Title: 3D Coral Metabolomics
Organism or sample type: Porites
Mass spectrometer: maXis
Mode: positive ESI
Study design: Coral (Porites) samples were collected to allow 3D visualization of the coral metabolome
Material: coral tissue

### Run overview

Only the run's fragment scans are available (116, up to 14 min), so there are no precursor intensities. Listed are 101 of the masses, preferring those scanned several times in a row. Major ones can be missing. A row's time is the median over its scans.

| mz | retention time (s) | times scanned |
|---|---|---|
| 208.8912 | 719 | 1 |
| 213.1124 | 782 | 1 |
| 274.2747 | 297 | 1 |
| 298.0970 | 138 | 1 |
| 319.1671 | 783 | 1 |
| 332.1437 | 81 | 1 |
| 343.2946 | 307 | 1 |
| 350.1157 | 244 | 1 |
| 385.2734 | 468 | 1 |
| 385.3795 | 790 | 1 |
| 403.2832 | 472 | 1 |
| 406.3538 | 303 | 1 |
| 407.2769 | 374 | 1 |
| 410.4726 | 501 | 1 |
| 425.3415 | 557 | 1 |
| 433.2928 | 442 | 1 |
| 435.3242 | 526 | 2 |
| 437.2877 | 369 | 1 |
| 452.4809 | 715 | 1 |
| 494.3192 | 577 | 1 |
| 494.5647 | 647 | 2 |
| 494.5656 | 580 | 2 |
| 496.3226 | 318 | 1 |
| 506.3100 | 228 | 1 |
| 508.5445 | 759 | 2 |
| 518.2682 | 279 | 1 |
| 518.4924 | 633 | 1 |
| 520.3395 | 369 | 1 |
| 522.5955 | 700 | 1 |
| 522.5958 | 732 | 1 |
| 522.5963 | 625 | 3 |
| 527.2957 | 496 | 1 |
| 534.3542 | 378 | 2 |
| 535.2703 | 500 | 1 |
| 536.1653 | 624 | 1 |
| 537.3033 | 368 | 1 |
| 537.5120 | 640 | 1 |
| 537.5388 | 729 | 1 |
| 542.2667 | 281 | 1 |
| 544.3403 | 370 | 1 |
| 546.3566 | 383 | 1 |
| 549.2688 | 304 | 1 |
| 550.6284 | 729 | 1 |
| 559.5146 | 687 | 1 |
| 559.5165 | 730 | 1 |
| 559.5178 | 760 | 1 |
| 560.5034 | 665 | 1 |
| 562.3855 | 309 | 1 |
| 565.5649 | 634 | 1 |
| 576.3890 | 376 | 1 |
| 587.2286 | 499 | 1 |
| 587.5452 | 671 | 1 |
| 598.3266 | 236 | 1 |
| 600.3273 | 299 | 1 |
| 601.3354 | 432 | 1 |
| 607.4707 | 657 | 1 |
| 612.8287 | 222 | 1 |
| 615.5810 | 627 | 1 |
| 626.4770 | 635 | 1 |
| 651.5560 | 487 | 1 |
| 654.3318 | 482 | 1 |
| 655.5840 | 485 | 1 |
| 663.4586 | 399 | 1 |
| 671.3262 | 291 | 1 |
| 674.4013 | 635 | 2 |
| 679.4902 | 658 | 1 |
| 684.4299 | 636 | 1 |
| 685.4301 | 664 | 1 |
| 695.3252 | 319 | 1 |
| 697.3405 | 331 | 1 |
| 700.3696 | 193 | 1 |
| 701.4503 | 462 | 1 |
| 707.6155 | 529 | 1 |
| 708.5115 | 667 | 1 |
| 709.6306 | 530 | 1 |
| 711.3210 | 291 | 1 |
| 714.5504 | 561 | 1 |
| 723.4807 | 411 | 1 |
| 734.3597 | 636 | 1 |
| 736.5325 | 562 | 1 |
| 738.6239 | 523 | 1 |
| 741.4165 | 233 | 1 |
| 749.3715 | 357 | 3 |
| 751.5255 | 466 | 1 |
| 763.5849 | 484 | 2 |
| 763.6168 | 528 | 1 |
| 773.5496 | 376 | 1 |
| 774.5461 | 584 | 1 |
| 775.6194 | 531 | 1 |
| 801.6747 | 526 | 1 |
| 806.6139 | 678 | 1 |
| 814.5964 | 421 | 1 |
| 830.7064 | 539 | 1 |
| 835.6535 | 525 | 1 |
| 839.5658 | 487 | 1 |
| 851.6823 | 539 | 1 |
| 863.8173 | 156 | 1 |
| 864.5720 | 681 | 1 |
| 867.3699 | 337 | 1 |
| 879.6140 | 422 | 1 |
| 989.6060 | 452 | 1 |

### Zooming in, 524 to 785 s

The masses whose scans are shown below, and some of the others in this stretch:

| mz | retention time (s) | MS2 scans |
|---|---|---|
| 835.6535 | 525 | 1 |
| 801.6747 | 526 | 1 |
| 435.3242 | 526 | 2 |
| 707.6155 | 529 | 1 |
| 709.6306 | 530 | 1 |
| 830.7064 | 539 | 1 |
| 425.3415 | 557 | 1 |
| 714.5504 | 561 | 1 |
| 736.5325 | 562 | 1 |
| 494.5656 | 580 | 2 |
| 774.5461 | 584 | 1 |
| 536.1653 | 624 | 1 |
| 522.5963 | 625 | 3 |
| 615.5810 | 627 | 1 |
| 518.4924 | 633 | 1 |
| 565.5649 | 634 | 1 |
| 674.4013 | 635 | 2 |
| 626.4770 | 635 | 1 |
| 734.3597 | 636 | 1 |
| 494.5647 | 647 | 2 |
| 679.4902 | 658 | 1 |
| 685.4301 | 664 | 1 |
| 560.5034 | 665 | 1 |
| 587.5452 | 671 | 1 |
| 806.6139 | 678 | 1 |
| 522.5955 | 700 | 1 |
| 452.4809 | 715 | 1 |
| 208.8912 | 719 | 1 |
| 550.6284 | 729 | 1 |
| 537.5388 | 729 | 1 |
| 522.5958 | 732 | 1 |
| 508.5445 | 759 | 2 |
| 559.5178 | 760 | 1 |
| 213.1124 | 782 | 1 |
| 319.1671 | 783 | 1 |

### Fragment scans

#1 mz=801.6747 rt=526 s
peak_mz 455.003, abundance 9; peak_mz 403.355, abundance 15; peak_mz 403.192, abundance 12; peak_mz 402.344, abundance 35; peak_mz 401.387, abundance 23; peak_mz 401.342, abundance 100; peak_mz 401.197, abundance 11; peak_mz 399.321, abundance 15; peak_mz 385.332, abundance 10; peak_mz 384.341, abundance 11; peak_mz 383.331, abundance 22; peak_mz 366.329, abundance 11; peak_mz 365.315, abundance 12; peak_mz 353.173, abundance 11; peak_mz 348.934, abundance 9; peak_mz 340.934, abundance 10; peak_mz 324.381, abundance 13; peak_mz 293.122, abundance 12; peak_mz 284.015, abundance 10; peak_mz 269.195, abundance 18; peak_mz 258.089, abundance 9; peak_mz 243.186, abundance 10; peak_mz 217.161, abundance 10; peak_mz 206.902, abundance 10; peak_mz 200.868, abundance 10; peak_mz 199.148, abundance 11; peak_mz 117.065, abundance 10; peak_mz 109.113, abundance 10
Assigned ions: 403.355 C27H47O2+, 401.342 C27H45O2+, 383.331 C27H43O+, 353.173 C22H25O4+. Tentative composition C54H89O4+. Confidence 0.81.

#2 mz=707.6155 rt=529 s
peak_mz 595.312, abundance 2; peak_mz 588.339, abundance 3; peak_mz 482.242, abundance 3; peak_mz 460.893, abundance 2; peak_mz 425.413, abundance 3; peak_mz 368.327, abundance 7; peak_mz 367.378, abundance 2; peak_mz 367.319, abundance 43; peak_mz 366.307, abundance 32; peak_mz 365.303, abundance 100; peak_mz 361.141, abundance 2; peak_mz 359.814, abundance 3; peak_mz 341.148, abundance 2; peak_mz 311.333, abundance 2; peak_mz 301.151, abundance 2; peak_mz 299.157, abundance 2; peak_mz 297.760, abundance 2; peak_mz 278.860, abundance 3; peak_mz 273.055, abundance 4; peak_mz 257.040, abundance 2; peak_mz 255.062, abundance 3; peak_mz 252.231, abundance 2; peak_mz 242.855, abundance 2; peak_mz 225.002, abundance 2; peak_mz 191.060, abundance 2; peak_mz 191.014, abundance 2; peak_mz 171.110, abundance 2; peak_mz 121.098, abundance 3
Tentative composition C42H84NaO6+. Confidence 0.89.

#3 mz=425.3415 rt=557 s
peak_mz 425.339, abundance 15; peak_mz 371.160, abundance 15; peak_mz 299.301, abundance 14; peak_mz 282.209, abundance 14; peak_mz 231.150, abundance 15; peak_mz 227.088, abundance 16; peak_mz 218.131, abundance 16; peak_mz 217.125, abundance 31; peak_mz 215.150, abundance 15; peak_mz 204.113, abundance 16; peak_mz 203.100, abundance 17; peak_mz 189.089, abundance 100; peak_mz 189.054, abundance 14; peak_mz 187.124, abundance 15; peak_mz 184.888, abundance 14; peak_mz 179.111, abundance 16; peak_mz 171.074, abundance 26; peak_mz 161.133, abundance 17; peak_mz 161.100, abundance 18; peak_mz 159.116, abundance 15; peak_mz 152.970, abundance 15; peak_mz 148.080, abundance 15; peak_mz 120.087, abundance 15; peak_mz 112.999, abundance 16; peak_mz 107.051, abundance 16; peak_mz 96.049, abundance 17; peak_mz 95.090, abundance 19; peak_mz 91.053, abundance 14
Peaks explained: 161.133 C12H17+, 159.116 C12H15+. Tentative composition C29H45O2+. Some main peaks are unassigned, so the spectrum may be mixed.

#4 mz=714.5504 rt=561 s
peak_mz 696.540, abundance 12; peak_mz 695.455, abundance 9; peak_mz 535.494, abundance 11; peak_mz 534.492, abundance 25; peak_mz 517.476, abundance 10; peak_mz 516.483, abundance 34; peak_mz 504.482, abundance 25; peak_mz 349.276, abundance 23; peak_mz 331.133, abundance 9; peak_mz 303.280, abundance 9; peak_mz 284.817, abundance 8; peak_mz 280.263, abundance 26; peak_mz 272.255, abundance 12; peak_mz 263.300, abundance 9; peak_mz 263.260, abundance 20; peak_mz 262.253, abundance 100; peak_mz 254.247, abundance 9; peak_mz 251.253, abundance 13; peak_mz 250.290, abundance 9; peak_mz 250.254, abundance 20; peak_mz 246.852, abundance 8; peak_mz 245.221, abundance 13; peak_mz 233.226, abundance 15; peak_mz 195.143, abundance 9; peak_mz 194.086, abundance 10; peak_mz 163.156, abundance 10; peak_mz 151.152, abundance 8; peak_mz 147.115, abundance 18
Assigned ions: 696.540 C40H74NO8+, 534.492 C34H64NO3+, 280.263 C18H34NO+, 262.253 C18H32N+, 250.254 C17H32N+, 233.226 C17H29+. Tentatively the lipid HexCer 34:2;O3 (C40H75NO9, [M+H]+). Confidence 0.70.

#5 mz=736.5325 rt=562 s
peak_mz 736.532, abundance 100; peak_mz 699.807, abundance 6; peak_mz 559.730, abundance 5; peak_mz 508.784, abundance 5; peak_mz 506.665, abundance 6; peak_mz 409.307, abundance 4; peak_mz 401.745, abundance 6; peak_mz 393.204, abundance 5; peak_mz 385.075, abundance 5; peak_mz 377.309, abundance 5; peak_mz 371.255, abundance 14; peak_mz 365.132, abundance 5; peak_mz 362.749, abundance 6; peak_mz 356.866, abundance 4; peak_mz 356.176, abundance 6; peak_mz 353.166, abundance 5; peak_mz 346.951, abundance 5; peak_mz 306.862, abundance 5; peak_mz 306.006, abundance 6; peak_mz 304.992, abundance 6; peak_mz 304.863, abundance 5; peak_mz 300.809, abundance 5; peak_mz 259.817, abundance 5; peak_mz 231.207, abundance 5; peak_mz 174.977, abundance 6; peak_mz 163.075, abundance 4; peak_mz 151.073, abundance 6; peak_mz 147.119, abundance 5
Comes out with scan 4, and together they fit one molecule, C40H75NO9, as [M+H]+ there and [M+Na]+ here. That would make the ion C40H75NNaO9+.

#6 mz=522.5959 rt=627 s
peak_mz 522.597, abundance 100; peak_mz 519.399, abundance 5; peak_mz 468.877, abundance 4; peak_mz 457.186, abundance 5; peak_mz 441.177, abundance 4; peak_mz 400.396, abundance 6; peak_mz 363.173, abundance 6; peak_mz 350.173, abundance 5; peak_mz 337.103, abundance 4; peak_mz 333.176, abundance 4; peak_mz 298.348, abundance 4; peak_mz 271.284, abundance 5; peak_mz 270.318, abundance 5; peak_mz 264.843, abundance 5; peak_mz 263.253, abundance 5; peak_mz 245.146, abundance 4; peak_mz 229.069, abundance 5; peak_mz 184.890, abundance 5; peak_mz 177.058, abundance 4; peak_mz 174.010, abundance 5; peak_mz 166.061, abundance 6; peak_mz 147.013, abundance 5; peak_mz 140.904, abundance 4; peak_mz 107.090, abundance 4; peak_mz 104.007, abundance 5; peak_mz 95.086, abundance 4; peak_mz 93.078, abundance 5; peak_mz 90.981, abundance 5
Assigned product ions: 298.348 C20H44N+, 270.318 C18H40N+. Tentative composition C36H76N+.

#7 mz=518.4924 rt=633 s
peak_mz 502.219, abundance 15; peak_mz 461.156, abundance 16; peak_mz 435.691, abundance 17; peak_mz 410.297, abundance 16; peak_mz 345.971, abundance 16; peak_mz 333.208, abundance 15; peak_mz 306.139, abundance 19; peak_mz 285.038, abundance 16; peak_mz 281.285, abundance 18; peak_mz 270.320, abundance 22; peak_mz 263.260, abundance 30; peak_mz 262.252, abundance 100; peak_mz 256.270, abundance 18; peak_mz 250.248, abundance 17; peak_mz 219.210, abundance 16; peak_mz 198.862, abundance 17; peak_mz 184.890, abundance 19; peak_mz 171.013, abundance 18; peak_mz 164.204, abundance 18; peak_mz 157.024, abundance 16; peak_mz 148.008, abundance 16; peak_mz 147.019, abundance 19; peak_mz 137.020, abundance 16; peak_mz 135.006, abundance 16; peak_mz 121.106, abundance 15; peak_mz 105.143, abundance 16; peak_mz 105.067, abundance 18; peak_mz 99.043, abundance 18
Tentative composition C34H64NO2+. Some main peaks are unassigned, so the spectrum may be mixed.

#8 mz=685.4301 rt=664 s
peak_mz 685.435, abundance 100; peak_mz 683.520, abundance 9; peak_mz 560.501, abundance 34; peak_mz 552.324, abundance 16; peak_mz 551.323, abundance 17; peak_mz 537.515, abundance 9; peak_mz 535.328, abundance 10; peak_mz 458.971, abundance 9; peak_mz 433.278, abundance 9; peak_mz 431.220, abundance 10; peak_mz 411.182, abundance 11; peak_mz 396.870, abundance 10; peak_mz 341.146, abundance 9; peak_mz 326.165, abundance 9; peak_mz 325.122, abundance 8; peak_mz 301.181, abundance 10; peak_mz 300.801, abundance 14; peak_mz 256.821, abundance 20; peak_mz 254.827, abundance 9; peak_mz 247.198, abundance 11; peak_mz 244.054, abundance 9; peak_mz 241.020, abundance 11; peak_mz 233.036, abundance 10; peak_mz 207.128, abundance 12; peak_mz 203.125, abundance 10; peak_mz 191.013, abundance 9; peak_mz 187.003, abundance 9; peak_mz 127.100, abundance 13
Tentative composition C42H63NaO4P+. This ion alone may not settle the call.

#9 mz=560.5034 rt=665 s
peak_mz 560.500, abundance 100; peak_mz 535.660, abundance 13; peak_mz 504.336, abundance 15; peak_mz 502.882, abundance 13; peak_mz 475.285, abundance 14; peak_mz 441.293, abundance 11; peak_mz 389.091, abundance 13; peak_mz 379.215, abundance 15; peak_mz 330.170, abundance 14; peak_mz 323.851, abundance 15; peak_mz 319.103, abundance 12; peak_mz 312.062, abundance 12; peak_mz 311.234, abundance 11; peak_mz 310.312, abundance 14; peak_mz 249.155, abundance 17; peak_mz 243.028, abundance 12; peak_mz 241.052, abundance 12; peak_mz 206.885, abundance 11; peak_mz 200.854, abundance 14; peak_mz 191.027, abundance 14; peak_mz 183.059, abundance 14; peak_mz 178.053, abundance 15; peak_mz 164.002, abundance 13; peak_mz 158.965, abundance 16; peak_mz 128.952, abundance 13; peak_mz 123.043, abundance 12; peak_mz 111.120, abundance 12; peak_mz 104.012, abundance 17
Ion formula C34H67NNaO3+; adduct and structure open. This ion alone may not settle the call. Some main peaks are unassigned, so the spectrum may be mixed.

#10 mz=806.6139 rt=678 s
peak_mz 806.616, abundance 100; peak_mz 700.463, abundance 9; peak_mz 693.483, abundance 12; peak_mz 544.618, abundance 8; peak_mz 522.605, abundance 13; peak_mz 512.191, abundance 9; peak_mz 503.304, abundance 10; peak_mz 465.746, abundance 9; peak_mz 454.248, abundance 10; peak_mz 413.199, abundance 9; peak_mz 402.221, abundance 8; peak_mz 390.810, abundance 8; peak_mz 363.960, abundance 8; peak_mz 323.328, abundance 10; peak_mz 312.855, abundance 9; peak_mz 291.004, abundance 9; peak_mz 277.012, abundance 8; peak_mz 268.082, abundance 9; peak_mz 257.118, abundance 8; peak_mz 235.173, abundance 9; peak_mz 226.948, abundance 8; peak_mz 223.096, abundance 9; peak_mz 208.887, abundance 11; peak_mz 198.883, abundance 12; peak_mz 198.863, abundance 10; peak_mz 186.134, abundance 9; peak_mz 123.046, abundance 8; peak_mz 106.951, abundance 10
Tentative composition C45H85NNaO9+. This ion alone may not settle the call.

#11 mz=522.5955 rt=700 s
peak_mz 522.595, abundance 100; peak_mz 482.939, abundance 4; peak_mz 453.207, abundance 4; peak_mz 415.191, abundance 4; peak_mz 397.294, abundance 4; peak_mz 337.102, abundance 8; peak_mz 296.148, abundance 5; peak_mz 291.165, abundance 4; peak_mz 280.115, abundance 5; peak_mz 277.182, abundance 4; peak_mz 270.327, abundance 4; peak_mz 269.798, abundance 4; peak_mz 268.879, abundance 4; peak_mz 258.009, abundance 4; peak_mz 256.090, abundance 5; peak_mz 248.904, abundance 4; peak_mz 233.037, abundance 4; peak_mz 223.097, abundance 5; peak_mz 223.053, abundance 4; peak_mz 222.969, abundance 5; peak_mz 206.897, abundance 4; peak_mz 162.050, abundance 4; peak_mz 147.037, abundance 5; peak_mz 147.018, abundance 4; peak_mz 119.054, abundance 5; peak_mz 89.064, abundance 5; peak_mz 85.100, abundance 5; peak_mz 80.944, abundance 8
Tentative composition C36H76N+. This scan alone may not settle the call.

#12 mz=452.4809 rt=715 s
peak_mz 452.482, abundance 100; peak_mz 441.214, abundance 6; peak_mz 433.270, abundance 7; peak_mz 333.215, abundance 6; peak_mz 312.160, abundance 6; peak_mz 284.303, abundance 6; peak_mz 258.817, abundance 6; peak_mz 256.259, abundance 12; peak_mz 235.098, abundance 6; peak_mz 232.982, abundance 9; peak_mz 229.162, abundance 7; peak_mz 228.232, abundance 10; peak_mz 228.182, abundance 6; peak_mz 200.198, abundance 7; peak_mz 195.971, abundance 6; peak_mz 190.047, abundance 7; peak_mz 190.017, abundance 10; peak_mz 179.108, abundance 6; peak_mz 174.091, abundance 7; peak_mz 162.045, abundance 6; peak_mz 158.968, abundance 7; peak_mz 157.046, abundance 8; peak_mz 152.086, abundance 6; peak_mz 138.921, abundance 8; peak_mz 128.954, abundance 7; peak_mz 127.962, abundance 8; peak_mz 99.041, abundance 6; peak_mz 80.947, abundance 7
Tentative composition C30H62NO+. This scan alone may not settle the call.

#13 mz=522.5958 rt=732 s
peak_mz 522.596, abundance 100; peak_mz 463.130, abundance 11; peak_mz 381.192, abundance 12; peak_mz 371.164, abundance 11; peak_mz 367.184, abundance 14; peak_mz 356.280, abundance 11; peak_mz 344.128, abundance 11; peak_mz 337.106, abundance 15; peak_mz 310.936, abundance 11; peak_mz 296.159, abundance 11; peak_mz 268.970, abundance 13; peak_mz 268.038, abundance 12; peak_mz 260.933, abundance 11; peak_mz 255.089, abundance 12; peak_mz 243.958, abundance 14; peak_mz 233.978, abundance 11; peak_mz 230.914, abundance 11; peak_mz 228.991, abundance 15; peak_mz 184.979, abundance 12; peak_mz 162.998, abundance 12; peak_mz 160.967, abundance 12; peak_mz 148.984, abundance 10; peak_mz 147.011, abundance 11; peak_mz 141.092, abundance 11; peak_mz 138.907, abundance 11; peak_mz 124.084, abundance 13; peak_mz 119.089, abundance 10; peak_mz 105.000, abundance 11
Tentative composition C36H76N+. This scan alone may not settle the call. Some main peaks are unassigned, so the spectrum may be mixed.

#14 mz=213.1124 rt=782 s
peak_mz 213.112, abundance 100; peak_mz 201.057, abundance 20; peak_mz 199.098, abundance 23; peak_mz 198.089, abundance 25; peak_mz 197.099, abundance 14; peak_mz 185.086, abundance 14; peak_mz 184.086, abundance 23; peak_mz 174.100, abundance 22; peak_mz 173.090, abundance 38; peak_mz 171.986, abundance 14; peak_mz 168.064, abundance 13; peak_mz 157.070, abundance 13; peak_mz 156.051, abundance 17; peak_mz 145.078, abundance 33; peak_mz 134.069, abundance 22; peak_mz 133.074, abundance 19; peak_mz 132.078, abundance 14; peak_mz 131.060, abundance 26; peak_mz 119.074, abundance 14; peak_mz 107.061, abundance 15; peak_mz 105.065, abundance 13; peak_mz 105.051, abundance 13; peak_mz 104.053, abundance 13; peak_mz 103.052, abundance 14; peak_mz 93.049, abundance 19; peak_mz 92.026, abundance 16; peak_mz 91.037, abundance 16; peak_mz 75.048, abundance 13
Fragments with one fitting formula: 131.060 C8H7N2+, 105.065 C3H9N2O2+.

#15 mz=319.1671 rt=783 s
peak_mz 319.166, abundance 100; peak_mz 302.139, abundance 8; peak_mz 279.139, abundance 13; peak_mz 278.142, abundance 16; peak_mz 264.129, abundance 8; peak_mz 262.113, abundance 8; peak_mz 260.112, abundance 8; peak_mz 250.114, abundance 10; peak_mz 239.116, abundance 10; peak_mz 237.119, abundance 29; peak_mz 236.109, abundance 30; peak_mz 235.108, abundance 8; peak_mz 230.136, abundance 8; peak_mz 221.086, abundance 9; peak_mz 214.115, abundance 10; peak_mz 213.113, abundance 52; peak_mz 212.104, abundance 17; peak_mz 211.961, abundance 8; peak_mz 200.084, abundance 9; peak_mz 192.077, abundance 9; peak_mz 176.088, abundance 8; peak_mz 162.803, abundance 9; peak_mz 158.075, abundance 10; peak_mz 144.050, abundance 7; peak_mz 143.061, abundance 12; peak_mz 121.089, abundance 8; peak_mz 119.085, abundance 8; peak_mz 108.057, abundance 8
Candidate ion formulas, none certain: C14H27N2O4S+, score 0.29.

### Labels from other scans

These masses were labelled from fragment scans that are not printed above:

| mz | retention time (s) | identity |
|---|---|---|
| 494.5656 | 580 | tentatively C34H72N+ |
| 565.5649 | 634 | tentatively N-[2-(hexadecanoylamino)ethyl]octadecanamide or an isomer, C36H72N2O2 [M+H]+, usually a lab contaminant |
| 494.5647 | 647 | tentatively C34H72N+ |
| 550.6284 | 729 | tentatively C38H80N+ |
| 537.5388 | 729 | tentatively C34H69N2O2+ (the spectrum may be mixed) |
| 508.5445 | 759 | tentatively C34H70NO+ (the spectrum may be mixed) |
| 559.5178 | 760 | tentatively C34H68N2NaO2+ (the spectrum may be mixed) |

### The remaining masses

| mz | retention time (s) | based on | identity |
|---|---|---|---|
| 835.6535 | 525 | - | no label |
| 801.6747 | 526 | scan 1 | tentatively C54H89O4+ |
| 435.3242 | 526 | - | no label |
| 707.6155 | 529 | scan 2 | tentatively C42H84NaO6+ |
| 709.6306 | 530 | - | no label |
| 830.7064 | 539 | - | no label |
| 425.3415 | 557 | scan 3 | tentatively C29H45O2+ (the spectrum may be mixed) |
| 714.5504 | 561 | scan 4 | tentatively HexCer 34:2;O3, C40H75NO9 [M+H]+ |
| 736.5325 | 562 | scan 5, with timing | probably [M+Na]+ of the molecule that gives 714.5504 (tentatively HexCer 34:2;O3) |
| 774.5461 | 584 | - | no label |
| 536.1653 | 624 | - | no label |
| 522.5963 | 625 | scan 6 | tentatively C36H76N+ |
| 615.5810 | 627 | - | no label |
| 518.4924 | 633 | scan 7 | tentatively C34H64NO2+ (the spectrum may be mixed) |
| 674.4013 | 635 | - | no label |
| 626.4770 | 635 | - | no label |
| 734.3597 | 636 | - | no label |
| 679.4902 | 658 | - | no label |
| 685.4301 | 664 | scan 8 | tentatively C42H63NaO4P+ |
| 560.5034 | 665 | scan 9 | probably C34H67NNaO3+ (the spectrum may be mixed) |
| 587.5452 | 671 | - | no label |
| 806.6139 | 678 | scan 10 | tentatively C45H85NNaO9+ |
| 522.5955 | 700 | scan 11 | tentatively C36H76N+ |
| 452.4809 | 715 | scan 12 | tentatively C30H62NO+ |
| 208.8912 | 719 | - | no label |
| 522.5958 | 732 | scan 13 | tentatively C36H76N+ (the spectrum may be mixed) |
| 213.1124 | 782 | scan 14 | no label |
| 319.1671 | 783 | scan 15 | no label |

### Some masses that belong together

- At 561 s, 2 masses probably come from one molecule, tentatively HexCer 34:2;O3 (C40H75NO9): 714.5504 [M+H]+ and 736.5325 [M+Na]+.